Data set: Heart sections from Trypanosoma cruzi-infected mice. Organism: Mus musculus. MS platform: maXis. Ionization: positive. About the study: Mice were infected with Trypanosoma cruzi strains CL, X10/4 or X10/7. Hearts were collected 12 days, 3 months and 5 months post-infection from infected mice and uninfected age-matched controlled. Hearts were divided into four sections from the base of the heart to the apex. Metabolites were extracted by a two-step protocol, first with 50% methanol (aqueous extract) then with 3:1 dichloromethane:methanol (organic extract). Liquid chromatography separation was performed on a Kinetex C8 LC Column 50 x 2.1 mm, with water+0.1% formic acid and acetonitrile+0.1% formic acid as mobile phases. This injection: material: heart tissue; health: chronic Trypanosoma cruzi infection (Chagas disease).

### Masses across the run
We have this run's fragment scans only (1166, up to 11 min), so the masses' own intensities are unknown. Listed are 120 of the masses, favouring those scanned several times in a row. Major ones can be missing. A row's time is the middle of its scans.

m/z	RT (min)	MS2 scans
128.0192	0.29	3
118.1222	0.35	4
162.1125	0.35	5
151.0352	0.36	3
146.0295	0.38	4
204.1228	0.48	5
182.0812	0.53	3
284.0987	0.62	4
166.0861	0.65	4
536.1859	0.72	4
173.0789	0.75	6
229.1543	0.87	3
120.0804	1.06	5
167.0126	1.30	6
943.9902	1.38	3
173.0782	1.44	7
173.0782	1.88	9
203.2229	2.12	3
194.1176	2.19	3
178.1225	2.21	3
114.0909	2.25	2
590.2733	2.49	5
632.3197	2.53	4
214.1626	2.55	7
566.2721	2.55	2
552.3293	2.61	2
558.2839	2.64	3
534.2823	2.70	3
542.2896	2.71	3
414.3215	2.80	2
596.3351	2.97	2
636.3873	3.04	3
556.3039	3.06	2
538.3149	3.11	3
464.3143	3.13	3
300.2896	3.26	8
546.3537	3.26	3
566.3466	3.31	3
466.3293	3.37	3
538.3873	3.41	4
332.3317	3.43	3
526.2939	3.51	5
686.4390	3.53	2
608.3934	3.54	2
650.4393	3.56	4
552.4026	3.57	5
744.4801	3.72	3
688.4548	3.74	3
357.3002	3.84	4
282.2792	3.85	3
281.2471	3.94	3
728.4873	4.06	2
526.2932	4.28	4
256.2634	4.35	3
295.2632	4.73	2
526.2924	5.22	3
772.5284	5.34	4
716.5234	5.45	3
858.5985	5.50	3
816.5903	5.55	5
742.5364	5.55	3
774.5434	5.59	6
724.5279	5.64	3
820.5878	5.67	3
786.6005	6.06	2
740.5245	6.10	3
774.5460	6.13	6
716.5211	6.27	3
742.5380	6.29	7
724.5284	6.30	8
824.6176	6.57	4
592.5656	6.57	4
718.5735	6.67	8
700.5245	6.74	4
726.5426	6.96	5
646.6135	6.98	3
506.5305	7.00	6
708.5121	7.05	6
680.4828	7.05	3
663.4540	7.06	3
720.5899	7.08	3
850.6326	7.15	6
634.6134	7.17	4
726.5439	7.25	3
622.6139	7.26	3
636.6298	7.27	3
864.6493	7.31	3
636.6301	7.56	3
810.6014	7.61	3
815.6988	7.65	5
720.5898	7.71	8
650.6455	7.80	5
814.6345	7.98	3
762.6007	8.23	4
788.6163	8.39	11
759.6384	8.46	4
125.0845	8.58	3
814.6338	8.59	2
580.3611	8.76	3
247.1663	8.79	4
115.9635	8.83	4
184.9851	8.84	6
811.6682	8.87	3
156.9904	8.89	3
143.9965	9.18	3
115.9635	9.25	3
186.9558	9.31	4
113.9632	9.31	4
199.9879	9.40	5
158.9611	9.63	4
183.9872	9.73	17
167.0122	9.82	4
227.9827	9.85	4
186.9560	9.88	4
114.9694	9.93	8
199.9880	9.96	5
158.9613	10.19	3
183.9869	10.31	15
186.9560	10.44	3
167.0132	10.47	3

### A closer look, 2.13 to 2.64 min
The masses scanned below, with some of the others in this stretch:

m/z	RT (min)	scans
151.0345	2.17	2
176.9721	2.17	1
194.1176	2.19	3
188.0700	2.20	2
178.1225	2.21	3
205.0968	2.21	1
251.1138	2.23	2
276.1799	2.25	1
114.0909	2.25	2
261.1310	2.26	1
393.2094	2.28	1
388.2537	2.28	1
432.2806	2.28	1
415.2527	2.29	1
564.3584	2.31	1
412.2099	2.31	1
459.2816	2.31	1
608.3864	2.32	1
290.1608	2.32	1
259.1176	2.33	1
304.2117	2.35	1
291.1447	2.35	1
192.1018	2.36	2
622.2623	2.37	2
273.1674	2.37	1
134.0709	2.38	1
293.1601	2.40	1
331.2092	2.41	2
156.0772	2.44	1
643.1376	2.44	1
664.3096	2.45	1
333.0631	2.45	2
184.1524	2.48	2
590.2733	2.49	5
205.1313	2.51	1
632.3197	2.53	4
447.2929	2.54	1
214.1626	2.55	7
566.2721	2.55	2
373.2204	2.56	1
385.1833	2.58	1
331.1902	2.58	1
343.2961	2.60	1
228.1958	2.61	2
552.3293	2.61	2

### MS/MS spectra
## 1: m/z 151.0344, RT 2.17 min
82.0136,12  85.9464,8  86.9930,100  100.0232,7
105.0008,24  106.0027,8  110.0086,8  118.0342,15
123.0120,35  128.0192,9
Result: Probably not a sample metabolite as such: magnesium adduct ion, MgC5H7N2O2+. Confidence 0.59.

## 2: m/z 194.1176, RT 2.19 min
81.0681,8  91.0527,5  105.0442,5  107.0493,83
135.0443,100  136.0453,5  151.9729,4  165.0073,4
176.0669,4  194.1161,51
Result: Mass differences fit C3H9N to 135.0443. The ion is C11H16NO2+. This scan alone may not settle the call. Confidence 0.97.

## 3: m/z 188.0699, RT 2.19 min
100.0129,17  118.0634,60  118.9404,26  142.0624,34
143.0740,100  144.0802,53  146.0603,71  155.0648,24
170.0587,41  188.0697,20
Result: Mass differences fit H2O to 170.0587, CO2 to 144.0802. The ion is C11H10NO2+.

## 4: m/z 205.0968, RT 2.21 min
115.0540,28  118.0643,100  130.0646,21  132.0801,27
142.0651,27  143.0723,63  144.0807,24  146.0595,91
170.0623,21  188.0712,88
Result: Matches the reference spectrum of Tryptophan. Formula C11H12N2O2, ion [M+H]+, structure NC(Cc1c[nH]c2ccccc12)C(=O)O.

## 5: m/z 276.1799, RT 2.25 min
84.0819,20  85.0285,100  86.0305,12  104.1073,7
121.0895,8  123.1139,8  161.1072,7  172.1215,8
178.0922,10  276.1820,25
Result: Tentative composition C13H26NO5+. Confidence 0.78.

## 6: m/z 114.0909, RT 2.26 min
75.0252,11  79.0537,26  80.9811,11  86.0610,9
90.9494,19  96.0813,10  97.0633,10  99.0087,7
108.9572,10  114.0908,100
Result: Mass differences fit NH3 to 97.0633, H2O + NH3 to 79.0537. Likely formula C6H11NO ([M+H]+, ion C6H12NO+).

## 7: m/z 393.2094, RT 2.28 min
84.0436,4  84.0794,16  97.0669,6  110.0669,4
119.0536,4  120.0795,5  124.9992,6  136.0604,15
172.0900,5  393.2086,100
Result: Low-mass fragments fit 84.0794 C5H10N+. No confident formula. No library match.

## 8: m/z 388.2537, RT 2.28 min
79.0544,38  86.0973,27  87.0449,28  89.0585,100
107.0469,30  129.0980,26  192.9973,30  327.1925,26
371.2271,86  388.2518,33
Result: Mass differences fit NH3 to 371.2271. Tentative composition C16H38NO9+.

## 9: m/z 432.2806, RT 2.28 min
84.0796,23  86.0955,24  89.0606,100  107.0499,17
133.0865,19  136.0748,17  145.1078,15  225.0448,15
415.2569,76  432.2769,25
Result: Tentative composition C18H42NO10+. The call may need more than this one scan.

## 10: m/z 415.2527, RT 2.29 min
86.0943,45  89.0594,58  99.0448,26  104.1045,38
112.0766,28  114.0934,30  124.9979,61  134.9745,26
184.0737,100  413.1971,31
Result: Low-mass fragments fit 112.0766 C6H10NO+, 99.0448 C5H7O2+, 89.0594 C4H9O2+. No confident formula. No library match.

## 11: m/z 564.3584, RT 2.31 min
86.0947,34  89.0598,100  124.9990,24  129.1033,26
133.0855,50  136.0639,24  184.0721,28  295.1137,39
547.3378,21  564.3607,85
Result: [M+NH4]+ of C24H50O13, probably dodecaethylene glycol, OCCOCCOCCOCCOCCOCCOCCOCCOCCOCCOCCOCCO. Confidence 0.82.
Structure candidates for C24H50O13 [M+NH4]+, most likely first:
dodecaethylene glycol, OCCOCCOCCOCCOCCOCCOCCOCCOCCOCCOCCOCCO: 82%
something else: 18%

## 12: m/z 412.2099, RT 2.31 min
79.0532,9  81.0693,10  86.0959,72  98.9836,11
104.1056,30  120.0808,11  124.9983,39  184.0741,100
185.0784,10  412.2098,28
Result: A weak lead: LPC 9:1;O, C17H34NO8P, [M+H]+. Confidence 0.85.

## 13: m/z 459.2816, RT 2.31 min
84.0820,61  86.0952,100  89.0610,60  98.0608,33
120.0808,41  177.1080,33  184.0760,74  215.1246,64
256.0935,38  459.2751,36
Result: Low-mass fragments fit 120.0808 C8H10N+, 98.0608 C5H8NO+, 86.0952 C5H12N+. No confident formula. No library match.

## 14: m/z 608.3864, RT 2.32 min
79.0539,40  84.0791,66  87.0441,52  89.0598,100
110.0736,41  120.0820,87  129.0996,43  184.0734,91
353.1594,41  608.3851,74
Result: Low-mass fragments fit 89.0598 C4H9O2+, 87.0441 C4H7O2+, 84.0791 C5H10N+, 79.0539 C6H7+. No confident formula. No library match.

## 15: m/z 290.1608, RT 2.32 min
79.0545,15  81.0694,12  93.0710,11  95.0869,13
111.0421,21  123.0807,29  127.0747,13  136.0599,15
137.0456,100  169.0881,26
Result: Tentative composition C13H24NO6+. This scan alone may not settle the call. Confidence 0.78.

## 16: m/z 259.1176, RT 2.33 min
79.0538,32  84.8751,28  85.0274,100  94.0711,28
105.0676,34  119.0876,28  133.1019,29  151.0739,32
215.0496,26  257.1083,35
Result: Mass differences fit C6H12O6 to 79.0538. Tentative composition C12H19O6+. Some main peaks are unassigned, so the spectrum may be mixed.

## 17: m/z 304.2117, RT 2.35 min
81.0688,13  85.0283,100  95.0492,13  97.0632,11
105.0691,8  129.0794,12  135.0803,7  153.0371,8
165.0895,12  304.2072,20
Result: The ion is C15H30NO5+. This scan alone may not settle the call. Confidence 0.93.

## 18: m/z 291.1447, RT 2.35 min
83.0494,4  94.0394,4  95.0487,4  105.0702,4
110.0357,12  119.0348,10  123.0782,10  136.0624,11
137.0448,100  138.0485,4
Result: Likely formula C14H18N4O3 ([M+H]+, ion C14H19N4O3+). This scan alone may not settle the call. Confidence 0.78.

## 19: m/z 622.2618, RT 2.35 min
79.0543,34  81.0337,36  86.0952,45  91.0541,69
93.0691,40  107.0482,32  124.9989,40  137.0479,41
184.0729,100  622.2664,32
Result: Low-mass fragments fit 91.0541 C7H7+, 86.0952 C5H12N+, 79.0543 C6H7+. No confident formula. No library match.

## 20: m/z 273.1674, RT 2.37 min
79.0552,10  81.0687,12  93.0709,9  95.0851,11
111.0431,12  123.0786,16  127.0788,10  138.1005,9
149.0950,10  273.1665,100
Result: Low-mass fragments fit 95.0851 C7H11+, 79.0552 C6H7+. Ranked ion formulas (unconfirmed): C14H25O5+, score 0.10. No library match.

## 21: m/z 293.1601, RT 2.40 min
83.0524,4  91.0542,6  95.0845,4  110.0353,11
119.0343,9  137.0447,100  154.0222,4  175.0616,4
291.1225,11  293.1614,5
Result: Low-mass fragments fit 91.0542 C7H7+. Ranked ion formulas (unconfirmed): C14H21N4O3+, score 0.20. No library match.

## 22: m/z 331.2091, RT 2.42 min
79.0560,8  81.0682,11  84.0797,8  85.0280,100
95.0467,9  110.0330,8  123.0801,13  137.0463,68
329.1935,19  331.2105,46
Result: Low-mass fragments fit 85.0280 C4H5O2+, 84.0797 C5H10N+. No confident formula. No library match.

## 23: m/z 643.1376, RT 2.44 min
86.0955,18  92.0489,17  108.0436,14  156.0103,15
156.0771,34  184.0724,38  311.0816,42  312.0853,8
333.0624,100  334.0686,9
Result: Low-mass fragments fit 92.0489 C6H6N+, 86.0955 C5H12N+. No confident formula. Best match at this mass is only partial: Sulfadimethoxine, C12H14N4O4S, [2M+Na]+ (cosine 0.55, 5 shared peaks).

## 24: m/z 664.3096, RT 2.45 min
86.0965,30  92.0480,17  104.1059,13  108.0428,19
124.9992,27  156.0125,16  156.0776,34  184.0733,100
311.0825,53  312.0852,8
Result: Low-mass fragments fit 104.1059 C5H14NO+, 86.0965 C5H12N+. Ranked ion formulas (unconfirmed): C35H47NNaO10+, score 0.11. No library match.

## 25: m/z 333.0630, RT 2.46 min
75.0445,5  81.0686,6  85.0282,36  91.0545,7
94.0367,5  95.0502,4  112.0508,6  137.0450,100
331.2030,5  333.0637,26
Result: [M+Na]+ of C12H14N4O4S; probably Sulfadimethoxine, COc1cc(NS(=O)(=O)c2ccc(N)cc2)nc(OC)n1 or a near isomer. Another ion of the same compound would help confirm this. Confidence 0.73.

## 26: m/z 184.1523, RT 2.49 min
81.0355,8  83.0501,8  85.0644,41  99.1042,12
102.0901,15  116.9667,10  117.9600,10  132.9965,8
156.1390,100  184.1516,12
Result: No confident formula. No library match.

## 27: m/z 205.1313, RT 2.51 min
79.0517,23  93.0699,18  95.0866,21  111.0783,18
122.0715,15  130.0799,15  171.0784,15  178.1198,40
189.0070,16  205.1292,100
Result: Mass differences fit HCN to 178.1198. Low-mass fragments fit 93.0699 C7H9+. No confident formula. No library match.

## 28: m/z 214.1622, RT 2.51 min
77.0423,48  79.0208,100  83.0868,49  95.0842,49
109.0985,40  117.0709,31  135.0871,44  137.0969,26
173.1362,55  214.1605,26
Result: No confident formula. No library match.

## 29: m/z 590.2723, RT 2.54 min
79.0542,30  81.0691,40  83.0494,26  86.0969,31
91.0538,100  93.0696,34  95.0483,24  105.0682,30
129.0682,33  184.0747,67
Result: Low-mass fragments fit 93.0696 C7H9+, 91.0538 C7H7+, 86.0969 C5H12N+, 79.0542 C6H7+. Ranked ion formulas (unconfirmed): C27H45NO11P+, score 0.13. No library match.

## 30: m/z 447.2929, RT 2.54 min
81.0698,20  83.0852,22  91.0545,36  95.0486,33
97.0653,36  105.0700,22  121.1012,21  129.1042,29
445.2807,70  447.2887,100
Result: Low-mass fragments fit 121.1012 C9H13+, 105.0700 C8H9+, 97.0653 C6H9O+, 91.0545 C7H7+, 83.0852 C6H11+. No confident formula. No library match.

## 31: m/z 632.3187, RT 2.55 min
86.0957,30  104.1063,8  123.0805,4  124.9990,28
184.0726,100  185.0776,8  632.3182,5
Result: Low-mass fragments fit 104.1063 C5H14NO+, 86.0957 C5H12N+. Ranked ion formulas (unconfirmed): C35H47NNaO8+, score 0.08. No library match.

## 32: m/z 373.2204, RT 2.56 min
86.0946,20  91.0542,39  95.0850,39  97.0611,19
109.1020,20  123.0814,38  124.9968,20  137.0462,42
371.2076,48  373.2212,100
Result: Low-mass fragments fit 109.1020 C8H13+, 95.0850 C7H11+, 91.0542 C7H7+. No confident formula. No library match.

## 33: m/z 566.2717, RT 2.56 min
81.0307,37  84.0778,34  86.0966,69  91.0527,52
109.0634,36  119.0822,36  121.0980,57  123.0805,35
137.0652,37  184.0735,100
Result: Low-mass fragments fit 86.0966 C5H12N+. No confident formula. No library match.

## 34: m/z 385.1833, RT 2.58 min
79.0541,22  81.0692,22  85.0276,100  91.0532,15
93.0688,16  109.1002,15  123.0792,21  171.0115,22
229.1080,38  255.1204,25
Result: Tentative composition C17H30NaO8+. Another ion of the same compound would help confirm this. Confidence 0.56.

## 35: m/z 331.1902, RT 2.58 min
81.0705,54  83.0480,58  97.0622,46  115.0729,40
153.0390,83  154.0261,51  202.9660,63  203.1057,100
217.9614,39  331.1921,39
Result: Tentative composition C20H27O4+. Some main peaks are unassigned, so the spectrum may be mixed.

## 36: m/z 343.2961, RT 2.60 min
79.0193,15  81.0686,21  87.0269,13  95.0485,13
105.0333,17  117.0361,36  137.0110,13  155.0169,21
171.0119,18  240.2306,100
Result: Tentative composition C19H39N2O3+. Confidence 0.88.

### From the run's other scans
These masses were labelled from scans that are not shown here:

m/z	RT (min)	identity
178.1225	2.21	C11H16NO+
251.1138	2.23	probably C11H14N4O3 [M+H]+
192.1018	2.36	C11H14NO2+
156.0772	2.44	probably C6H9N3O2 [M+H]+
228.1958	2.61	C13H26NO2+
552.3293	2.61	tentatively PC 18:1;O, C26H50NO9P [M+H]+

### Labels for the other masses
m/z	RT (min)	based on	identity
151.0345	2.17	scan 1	probably a magnesium adduct ion
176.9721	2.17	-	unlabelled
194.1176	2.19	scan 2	probably C11H16NO2+
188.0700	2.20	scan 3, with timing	probably [M+H-NH3]+ of the molecule that gives 205.0968 (putatively Tryptophan)
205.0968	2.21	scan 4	putatively Tryptophan, C11H12N2O2 [M+H]+
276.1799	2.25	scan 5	tentatively C13H26NO5+
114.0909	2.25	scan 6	probably C6H11NO [M+H]+
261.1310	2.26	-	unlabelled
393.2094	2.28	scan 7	unlabelled
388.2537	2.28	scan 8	tentatively C16H38NO9+
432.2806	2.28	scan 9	tentatively C18H42NO10+
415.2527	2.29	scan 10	unlabelled
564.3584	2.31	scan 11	likely dodecaethylene glycol, C24H50O13 [M+NH4]+, usually a lab contaminant
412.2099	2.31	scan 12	tentatively LPC 9:1;O, C17H34NO8P [M+H]+
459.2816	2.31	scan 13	unlabelled
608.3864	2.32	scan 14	unlabelled
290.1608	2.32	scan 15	tentatively C13H24NO6+
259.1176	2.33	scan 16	tentatively C12H19O6+ (the spectrum may be mixed)
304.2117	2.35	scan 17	probably C15H30NO5+
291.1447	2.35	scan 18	probably C14H18N4O3 [M+H]+
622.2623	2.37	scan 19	unlabelled
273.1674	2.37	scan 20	unlabelled
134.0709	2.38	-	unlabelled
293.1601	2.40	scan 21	unlabelled
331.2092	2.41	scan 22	unlabelled
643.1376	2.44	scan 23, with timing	probably [2M+Na]+ of the molecule that gives 333.0631 (likely Sulfadimethoxine or an isomer), often an added standard
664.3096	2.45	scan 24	unlabelled
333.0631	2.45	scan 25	likely Sulfadimethoxine or an isomer, C12H14N4O4S [M+Na]+, often an added standard
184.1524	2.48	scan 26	unlabelled
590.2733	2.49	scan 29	unlabelled
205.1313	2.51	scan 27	unlabelled
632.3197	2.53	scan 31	unlabelled
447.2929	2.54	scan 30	unlabelled
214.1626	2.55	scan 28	unlabelled
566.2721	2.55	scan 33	unlabelled
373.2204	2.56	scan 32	unlabelled
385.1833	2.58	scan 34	tentatively C17H30NaO8+
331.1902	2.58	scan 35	tentatively C20H27O4+ (the spectrum may be mixed)
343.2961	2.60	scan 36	tentatively C19H39N2O3+

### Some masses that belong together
- At 2.21 min, 2 masses probably come from one molecule, putatively Tryptophan (C11H12N2O2): 205.0968 [M+H]+ and 188.0700 [M+H-NH3]+.
- At 2.45 min, 2 masses probably come from one molecule, likely Sulfadimethoxine or an isomer (C12H14N4O4S), often an added standard: 333.0631 [M+Na]+ and 643.1376 [2M+Na]+.